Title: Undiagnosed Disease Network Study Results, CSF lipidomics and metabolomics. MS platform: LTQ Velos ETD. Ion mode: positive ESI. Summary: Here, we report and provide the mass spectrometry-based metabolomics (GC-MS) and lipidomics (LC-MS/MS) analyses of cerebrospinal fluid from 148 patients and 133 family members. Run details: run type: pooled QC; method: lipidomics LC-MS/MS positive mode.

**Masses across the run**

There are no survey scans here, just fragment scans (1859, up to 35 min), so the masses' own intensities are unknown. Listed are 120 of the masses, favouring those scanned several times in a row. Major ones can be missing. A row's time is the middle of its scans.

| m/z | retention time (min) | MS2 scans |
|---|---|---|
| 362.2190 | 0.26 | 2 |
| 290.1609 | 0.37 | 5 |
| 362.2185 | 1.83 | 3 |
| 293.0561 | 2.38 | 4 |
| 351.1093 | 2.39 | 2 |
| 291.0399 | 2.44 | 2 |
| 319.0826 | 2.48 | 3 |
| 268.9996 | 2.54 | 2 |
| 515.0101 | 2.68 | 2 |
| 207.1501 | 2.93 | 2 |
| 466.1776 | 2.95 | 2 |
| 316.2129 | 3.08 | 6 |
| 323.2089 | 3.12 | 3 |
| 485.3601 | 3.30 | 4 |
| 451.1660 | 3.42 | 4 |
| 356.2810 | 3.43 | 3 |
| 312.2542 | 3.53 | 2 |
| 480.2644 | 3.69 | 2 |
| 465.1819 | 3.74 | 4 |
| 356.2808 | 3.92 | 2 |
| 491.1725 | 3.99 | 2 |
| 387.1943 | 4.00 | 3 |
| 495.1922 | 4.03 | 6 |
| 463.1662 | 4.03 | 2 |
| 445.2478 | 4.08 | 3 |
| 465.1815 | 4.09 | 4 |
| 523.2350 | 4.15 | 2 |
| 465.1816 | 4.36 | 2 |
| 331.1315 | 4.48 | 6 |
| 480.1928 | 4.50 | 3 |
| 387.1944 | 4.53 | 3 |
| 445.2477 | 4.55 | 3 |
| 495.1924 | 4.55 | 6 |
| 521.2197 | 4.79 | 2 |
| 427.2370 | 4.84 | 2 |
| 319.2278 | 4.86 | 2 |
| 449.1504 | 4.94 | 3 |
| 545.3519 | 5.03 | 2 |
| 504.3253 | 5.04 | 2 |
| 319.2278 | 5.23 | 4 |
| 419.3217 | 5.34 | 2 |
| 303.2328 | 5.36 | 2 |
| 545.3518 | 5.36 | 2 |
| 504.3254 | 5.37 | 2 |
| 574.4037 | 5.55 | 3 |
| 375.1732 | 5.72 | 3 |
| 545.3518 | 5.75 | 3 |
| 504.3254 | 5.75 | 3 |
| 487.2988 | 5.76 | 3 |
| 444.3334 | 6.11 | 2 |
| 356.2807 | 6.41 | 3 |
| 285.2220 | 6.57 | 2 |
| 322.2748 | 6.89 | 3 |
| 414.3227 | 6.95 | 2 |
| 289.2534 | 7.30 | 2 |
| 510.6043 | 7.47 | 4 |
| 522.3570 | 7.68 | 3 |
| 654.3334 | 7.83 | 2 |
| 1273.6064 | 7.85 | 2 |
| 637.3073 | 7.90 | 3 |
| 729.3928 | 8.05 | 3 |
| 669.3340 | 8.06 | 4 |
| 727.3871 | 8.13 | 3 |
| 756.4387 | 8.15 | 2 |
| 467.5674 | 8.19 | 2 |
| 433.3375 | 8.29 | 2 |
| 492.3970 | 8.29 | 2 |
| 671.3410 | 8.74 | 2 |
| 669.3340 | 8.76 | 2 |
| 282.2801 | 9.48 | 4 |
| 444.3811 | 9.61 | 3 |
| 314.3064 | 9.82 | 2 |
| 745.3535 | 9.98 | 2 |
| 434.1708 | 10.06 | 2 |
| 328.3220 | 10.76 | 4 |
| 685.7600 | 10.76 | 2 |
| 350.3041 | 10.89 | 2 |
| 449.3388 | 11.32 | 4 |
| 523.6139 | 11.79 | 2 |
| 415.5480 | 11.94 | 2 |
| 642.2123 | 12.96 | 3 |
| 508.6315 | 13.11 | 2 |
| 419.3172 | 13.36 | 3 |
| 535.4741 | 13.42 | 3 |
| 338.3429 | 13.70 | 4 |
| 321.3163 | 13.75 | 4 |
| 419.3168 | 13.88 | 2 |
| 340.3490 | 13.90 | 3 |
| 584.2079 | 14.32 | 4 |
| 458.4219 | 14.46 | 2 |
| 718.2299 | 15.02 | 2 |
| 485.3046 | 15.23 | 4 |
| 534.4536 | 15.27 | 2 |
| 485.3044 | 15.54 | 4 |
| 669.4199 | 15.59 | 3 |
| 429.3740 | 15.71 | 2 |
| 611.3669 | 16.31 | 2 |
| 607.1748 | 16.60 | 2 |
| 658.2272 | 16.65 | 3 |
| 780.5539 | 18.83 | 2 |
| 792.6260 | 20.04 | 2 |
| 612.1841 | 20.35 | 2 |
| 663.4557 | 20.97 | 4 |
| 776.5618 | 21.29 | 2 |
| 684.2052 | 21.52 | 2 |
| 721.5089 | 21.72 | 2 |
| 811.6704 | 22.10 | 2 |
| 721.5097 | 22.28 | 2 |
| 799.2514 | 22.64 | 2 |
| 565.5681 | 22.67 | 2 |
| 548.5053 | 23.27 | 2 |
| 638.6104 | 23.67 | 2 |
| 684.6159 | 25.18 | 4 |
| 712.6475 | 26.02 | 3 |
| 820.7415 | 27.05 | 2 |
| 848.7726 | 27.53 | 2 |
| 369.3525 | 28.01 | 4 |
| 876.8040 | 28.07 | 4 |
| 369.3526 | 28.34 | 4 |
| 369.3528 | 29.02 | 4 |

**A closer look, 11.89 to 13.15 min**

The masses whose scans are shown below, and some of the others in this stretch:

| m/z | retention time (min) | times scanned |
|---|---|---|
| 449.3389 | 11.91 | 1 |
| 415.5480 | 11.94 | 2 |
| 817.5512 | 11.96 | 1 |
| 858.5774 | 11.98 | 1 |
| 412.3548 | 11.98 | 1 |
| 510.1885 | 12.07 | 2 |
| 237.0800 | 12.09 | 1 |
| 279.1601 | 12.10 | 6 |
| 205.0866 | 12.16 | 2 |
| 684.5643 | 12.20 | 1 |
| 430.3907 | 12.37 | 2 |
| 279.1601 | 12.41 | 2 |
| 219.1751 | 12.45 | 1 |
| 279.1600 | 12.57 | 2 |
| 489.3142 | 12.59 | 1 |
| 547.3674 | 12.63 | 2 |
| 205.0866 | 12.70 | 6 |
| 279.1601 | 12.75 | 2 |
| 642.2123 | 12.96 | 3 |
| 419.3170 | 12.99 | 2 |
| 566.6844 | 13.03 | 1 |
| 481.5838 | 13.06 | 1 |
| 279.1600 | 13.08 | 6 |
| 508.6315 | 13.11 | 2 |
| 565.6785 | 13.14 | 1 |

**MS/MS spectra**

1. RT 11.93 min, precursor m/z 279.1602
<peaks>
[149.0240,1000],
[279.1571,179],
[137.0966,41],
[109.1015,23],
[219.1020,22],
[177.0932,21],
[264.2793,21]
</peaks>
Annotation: Tentatively Dibutyl phthalate, CCCCOC(=O)c1ccccc1C(=O)OCCCC or a related isomer (C16H22O4, [M+H]+). Confidence 0.51. Class: Benzene and substituted derivatives.
Peak formulas, by exact mass: m/z 279.1571 precursor; m/z 149.0240 C8H5O3+; m/z 137.0966 C9H13O+

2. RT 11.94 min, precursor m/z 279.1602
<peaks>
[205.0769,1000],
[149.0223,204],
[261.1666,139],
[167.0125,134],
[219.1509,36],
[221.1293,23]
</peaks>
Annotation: Composition C16H23O4+; not identified further. This scan alone may not settle the call. Much of the strong signal is not assigned to this ion.

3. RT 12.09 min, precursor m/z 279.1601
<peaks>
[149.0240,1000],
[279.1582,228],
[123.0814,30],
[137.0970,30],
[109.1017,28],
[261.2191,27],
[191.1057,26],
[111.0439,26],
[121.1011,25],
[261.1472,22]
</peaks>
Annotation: Tentatively Dibutyl phthalate, CCCCOC(=O)c1ccccc1C(=O)OCCCC or a related isomer (C16H22O4, [M+H]+). Confidence 0.51. Class: Benzene and substituted derivatives.
Peak formulas, by exact mass: m/z 279.1582 precursor; m/z 149.0240 C8H5O3+

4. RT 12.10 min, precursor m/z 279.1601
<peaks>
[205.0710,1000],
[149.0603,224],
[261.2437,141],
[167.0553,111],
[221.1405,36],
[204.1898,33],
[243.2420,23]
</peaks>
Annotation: Tentative composition C16H23O4+. Much of the strong signal is not assigned to this ion.

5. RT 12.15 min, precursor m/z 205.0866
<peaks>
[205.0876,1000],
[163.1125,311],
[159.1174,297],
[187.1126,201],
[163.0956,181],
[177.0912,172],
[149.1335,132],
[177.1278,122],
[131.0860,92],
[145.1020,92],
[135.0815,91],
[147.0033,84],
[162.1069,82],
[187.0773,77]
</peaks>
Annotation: Tentative composition C12H13O3+. This scan alone may not settle the call.

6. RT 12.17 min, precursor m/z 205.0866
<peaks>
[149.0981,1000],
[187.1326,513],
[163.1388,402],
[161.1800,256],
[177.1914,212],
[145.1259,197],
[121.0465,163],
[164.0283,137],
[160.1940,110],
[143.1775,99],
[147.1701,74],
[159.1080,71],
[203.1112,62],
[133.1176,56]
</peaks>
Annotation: Tentative composition C12H13O3+. This scan alone may not settle the call. Much of the strong signal is not assigned to this ion.

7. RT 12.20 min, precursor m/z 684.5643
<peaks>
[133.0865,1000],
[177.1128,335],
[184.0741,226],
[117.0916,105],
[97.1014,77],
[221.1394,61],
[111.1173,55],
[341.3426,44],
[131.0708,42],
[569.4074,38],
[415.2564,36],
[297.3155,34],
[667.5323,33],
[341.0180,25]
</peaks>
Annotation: Tentatively CCCCCCCCCCCCCCCCCCOCCOCCOCCOCCOCCOCCOCCOCCOCCO or a related isomer (C36H74O10, [M+NH4]+). Confidence 0.59. Class: Organooxygen compounds.
Peak formulas, by exact mass: m/z 341.3426 C22H45O2+; m/z 131.0708 C6H11O3+; m/z 117.0916 C6H13O2+; m/z 111.1173 C8H15+; m/z 97.1014 C7H13+

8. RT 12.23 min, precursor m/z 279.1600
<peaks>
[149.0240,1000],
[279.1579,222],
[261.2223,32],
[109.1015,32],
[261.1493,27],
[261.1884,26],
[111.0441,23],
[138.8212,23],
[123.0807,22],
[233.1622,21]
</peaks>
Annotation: Tentatively Dibutyl phthalate, CCCCOC(=O)c1ccccc1C(=O)OCCCC or a related isomer (C16H22O4, [M+H]+). Confidence 0.51. Class: Benzene and substituted derivatives.
Peak formulas, by exact mass: m/z 279.1579 precursor; m/z 149.0240 C8H5O3+

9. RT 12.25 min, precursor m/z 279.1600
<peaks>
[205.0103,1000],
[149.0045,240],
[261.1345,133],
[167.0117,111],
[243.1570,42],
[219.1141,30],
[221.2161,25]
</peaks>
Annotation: Composition C16H23O4+; not identified further. This scan alone may not settle the call. Much of the strong signal is not assigned to this ion.

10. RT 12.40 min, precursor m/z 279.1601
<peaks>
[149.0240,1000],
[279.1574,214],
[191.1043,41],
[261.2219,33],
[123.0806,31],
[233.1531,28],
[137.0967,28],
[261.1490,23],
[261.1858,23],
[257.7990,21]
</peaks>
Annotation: Tentatively Dibutyl phthalate, CCCCOC(=O)c1ccccc1C(=O)OCCCC or a related isomer (C16H22O4, [M+H]+). Confidence 0.50. Class: Benzene and substituted derivatives.
Peak formulas, by exact mass: m/z 279.1574 precursor; m/z 149.0240 C8H5O3+

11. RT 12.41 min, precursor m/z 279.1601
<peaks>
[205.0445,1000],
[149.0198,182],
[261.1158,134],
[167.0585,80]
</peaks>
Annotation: Composition C16H23O4+; not identified further. This scan alone may not settle the call. Much of the strong signal is not assigned to this ion.

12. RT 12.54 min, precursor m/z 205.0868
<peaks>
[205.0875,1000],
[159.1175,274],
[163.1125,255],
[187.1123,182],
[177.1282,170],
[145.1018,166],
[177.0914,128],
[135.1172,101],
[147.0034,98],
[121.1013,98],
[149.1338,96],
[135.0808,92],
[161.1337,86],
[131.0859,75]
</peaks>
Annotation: Tentative composition C12H13O3+. This scan alone may not settle the call.

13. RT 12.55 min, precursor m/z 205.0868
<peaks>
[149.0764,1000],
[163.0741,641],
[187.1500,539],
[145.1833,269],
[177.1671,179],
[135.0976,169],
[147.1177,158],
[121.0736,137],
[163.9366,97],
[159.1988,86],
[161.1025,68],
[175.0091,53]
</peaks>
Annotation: Tentative composition C12H13O3+. This scan alone may not settle the call. Much of the strong signal is not assigned to this ion.

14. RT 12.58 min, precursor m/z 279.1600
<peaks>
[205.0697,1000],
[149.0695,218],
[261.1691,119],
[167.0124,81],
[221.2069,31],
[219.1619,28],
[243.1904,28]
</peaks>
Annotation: Composition C16H23O4+; not identified further. This scan alone may not settle the call. Much of the strong signal is not assigned to this ion.

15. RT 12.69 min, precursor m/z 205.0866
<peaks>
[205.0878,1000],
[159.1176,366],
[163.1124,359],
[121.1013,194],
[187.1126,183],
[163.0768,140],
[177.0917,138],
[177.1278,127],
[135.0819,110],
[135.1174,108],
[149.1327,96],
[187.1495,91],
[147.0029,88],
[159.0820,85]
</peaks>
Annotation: Tentative composition C12H13O3+. This scan alone may not settle the call.

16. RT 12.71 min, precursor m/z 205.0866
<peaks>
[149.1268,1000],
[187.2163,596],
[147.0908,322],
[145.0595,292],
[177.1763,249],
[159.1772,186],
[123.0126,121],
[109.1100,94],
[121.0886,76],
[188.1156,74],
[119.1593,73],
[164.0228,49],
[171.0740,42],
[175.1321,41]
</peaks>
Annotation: Tentative composition C12H13O3+. This scan alone may not settle the call. Much of the strong signal is not assigned to this ion.

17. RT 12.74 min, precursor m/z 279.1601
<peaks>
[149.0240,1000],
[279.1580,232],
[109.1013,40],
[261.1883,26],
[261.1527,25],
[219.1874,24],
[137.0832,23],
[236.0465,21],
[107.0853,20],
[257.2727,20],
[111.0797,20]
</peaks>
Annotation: Ion C16H23O4+, likely [M+H]+ of C16H22O4; structure open. Confidence 0.84. Class: Benzene and substituted derivatives. This scan alone may not settle the call.
Candidates for C16H22O4 [M+H]+, with the chance of each: Dibutyl phthalate, CCCCOC(=O)c1ccccc1C(=O)OCCCC 0.23; Diisobutyl phthalate, CC(C)COC(=O)c1ccccc1C(=O)OCC(C)C 0.06; Octyl hydrogen phthalate, CCCCCCCCOC(=O)c1ccccc1C(=O)O 0.05; not listed 0.66
Peak formulas, by exact mass: m/z 279.1580 precursor; m/z 149.0240 C8H5O3+

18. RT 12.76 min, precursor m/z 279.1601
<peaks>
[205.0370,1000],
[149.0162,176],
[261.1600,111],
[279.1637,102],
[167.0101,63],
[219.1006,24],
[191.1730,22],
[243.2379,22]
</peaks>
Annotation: Composition C16H23O4+; not identified further. This scan alone may not settle the call. Much of the strong signal is not assigned to this ion.

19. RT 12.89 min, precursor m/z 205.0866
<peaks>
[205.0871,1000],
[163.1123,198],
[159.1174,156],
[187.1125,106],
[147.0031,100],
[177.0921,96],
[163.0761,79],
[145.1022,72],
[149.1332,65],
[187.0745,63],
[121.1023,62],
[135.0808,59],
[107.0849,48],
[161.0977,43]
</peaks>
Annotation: Tentative composition C12H13O3+. This scan alone may not settle the call.

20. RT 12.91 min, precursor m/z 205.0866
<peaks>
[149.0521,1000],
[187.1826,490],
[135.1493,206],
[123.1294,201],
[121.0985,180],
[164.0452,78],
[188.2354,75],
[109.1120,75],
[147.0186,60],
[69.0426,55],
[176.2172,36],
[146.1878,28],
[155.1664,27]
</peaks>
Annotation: Tentative composition C12H13O3+. This scan alone may not settle the call. Much of the strong signal is not assigned to this ion.

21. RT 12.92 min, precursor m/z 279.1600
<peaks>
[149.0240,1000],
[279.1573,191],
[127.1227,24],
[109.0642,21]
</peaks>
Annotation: Tentatively Diisobutyl phthalate, CC(C)COC(=O)c1ccccc1C(=O)OCC(C)C or a related isomer (C16H22O4, [M+H]+). Confidence 0.52. Class: Benzene and substituted derivatives.
Peak formulas, by exact mass: m/z 279.1573 precursor; m/z 149.0240 C8H5O3+

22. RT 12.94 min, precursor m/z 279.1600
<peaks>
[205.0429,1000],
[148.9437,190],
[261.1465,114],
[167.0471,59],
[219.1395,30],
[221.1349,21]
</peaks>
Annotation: Composition C16H23O4+; not identified further. This scan alone may not settle the call. Much of the strong signal is not assigned to this ion.

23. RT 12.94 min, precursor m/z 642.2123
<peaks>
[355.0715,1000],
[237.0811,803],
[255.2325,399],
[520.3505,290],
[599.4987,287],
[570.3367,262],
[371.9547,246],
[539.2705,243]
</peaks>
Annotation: Likely siloxane background ion. This scan alone may not settle the call. Confidence 0.93.

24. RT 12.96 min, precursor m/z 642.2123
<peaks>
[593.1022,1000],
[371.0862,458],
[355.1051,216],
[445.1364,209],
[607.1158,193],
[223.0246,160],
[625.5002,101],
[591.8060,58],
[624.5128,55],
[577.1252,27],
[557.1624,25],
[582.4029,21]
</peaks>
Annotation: Likely siloxane background ion. This scan alone may not settle the call. Confidence 0.93.

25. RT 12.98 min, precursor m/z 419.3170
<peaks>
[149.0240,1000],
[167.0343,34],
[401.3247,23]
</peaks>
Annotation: Ion C26H43O4+, likely [M+H]+ of C26H42O4; structure open. Confidence 0.87. Class: Benzene and substituted derivatives.
Candidates for C26H42O4 [M+H]+, with the chance of each: Diisononyl phthalate, CC(C)CCCCCCOC(=O)c1ccccc1C(=O)OCCCCCCC(C)C 0.19; CCCCC(C)COC(=O)c1ccccc1C(=O)OCCC(C)CC(C)CCCC 0.08; Dinonyl phthalate, CCCCCCCCCOC(=O)c1ccccc1C(=O)OCCCCCCCCC 0.06; Octyl decyl phthalate, CCCCCCCCCCOC(=O)c1ccccc1C(=O)OCCCCCCCC 0.05; 1-O-heptyl 2-O-(9-methyldecyl) benzene-1,2-dicarboxylate, CCCCCCCOC(=O)c1ccccc1C(=O)OCCCCCCCCC(C)C 0.04; not listed 0.58
Peak formulas, by exact mass: m/z 149.0240 C8H5O3+

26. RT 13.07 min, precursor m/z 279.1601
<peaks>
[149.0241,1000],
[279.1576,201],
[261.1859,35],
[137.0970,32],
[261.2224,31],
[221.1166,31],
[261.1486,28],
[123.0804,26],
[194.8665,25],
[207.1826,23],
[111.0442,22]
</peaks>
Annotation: Tentatively Dibutyl phthalate, CCCCOC(=O)c1ccccc1C(=O)OCCCC or a related isomer (C16H22O4, [M+H]+). Confidence 0.50. Class: Benzene and substituted derivatives.
Peak formulas, by exact mass: m/z 279.1576 precursor; m/z 149.0241 C8H5O3+

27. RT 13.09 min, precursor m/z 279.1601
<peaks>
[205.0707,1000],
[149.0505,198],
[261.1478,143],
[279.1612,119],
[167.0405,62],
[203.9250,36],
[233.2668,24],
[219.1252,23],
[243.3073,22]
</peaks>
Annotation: Composition C16H23O4+; not identified further. This scan alone may not settle the call. Much of the strong signal is not assigned to this ion.

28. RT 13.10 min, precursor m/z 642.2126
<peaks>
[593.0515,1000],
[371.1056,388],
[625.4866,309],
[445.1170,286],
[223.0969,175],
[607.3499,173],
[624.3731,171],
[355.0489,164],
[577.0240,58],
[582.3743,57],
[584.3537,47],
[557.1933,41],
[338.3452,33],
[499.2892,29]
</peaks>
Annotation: Likely siloxane background ion. This scan alone may not settle the call. Confidence 0.93.

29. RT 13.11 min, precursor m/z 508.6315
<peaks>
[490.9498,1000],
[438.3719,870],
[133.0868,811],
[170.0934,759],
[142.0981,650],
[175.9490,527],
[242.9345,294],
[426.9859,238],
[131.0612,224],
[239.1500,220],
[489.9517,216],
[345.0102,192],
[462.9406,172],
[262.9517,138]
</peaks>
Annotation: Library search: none. Formula: undetermined. Small ions: 170.0934 C7H12N3O2+, 142.0981 C6H12N3O+, 133.0868 C6H13O3+, 131.0612 C8H7N2+. Commonly read as 133.0868 (polyethylene glycol unit), though other structures fit.

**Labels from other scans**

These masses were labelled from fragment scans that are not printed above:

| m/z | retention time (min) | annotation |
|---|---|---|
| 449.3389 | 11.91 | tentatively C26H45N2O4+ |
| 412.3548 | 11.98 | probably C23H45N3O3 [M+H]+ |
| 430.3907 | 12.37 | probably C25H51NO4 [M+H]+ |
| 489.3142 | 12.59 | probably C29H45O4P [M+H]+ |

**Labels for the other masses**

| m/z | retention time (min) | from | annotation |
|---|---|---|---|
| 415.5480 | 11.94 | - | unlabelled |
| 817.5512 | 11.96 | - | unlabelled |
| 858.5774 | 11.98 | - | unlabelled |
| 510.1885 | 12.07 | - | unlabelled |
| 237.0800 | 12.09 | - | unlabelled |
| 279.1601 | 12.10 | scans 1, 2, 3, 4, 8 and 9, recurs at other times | tentatively Dibutyl phthalate or an isomer, C16H22O4 [M+H]+, usually a lab contaminant (perhaps background, or a peak's tail) |
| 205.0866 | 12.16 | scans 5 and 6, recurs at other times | tentatively C12H13O3+ (perhaps background, or a peak's tail) |
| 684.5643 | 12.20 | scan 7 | tentatively CCCCCCCCCCCCCCCCCCOCCOCCOCCOCCOCCOCCOCCOCCOCCO or an isomer, C36H74O10 [M+NH4]+, usually a lab contaminant |
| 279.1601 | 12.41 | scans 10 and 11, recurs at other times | tentatively Dibutyl phthalate or an isomer, C16H22O4 [M+H]+, usually a lab contaminant (perhaps background, or a peak's tail) |
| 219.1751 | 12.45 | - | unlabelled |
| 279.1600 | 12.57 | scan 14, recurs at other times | probably C16H23O4+ (the spectrum may be mixed) (perhaps background, or a peak's tail) |
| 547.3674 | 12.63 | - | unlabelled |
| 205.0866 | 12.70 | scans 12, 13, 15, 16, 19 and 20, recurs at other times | tentatively C12H13O3+ (perhaps background, or a peak's tail) |
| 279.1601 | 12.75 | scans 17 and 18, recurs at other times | probably C16H22O4 [M+H]+ (perhaps background, or a peak's tail) |
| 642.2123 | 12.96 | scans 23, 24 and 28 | probably a siloxane background ion |
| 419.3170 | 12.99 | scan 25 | probably C26H42O4 [M+H]+ |
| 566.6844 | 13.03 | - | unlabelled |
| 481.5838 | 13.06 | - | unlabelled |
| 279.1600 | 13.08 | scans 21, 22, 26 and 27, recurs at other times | tentatively Diisobutyl phthalate or an isomer, C16H22O4 [M+H]+, usually a lab contaminant (perhaps background, or a peak's tail) |
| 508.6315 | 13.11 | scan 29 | unlabelled |
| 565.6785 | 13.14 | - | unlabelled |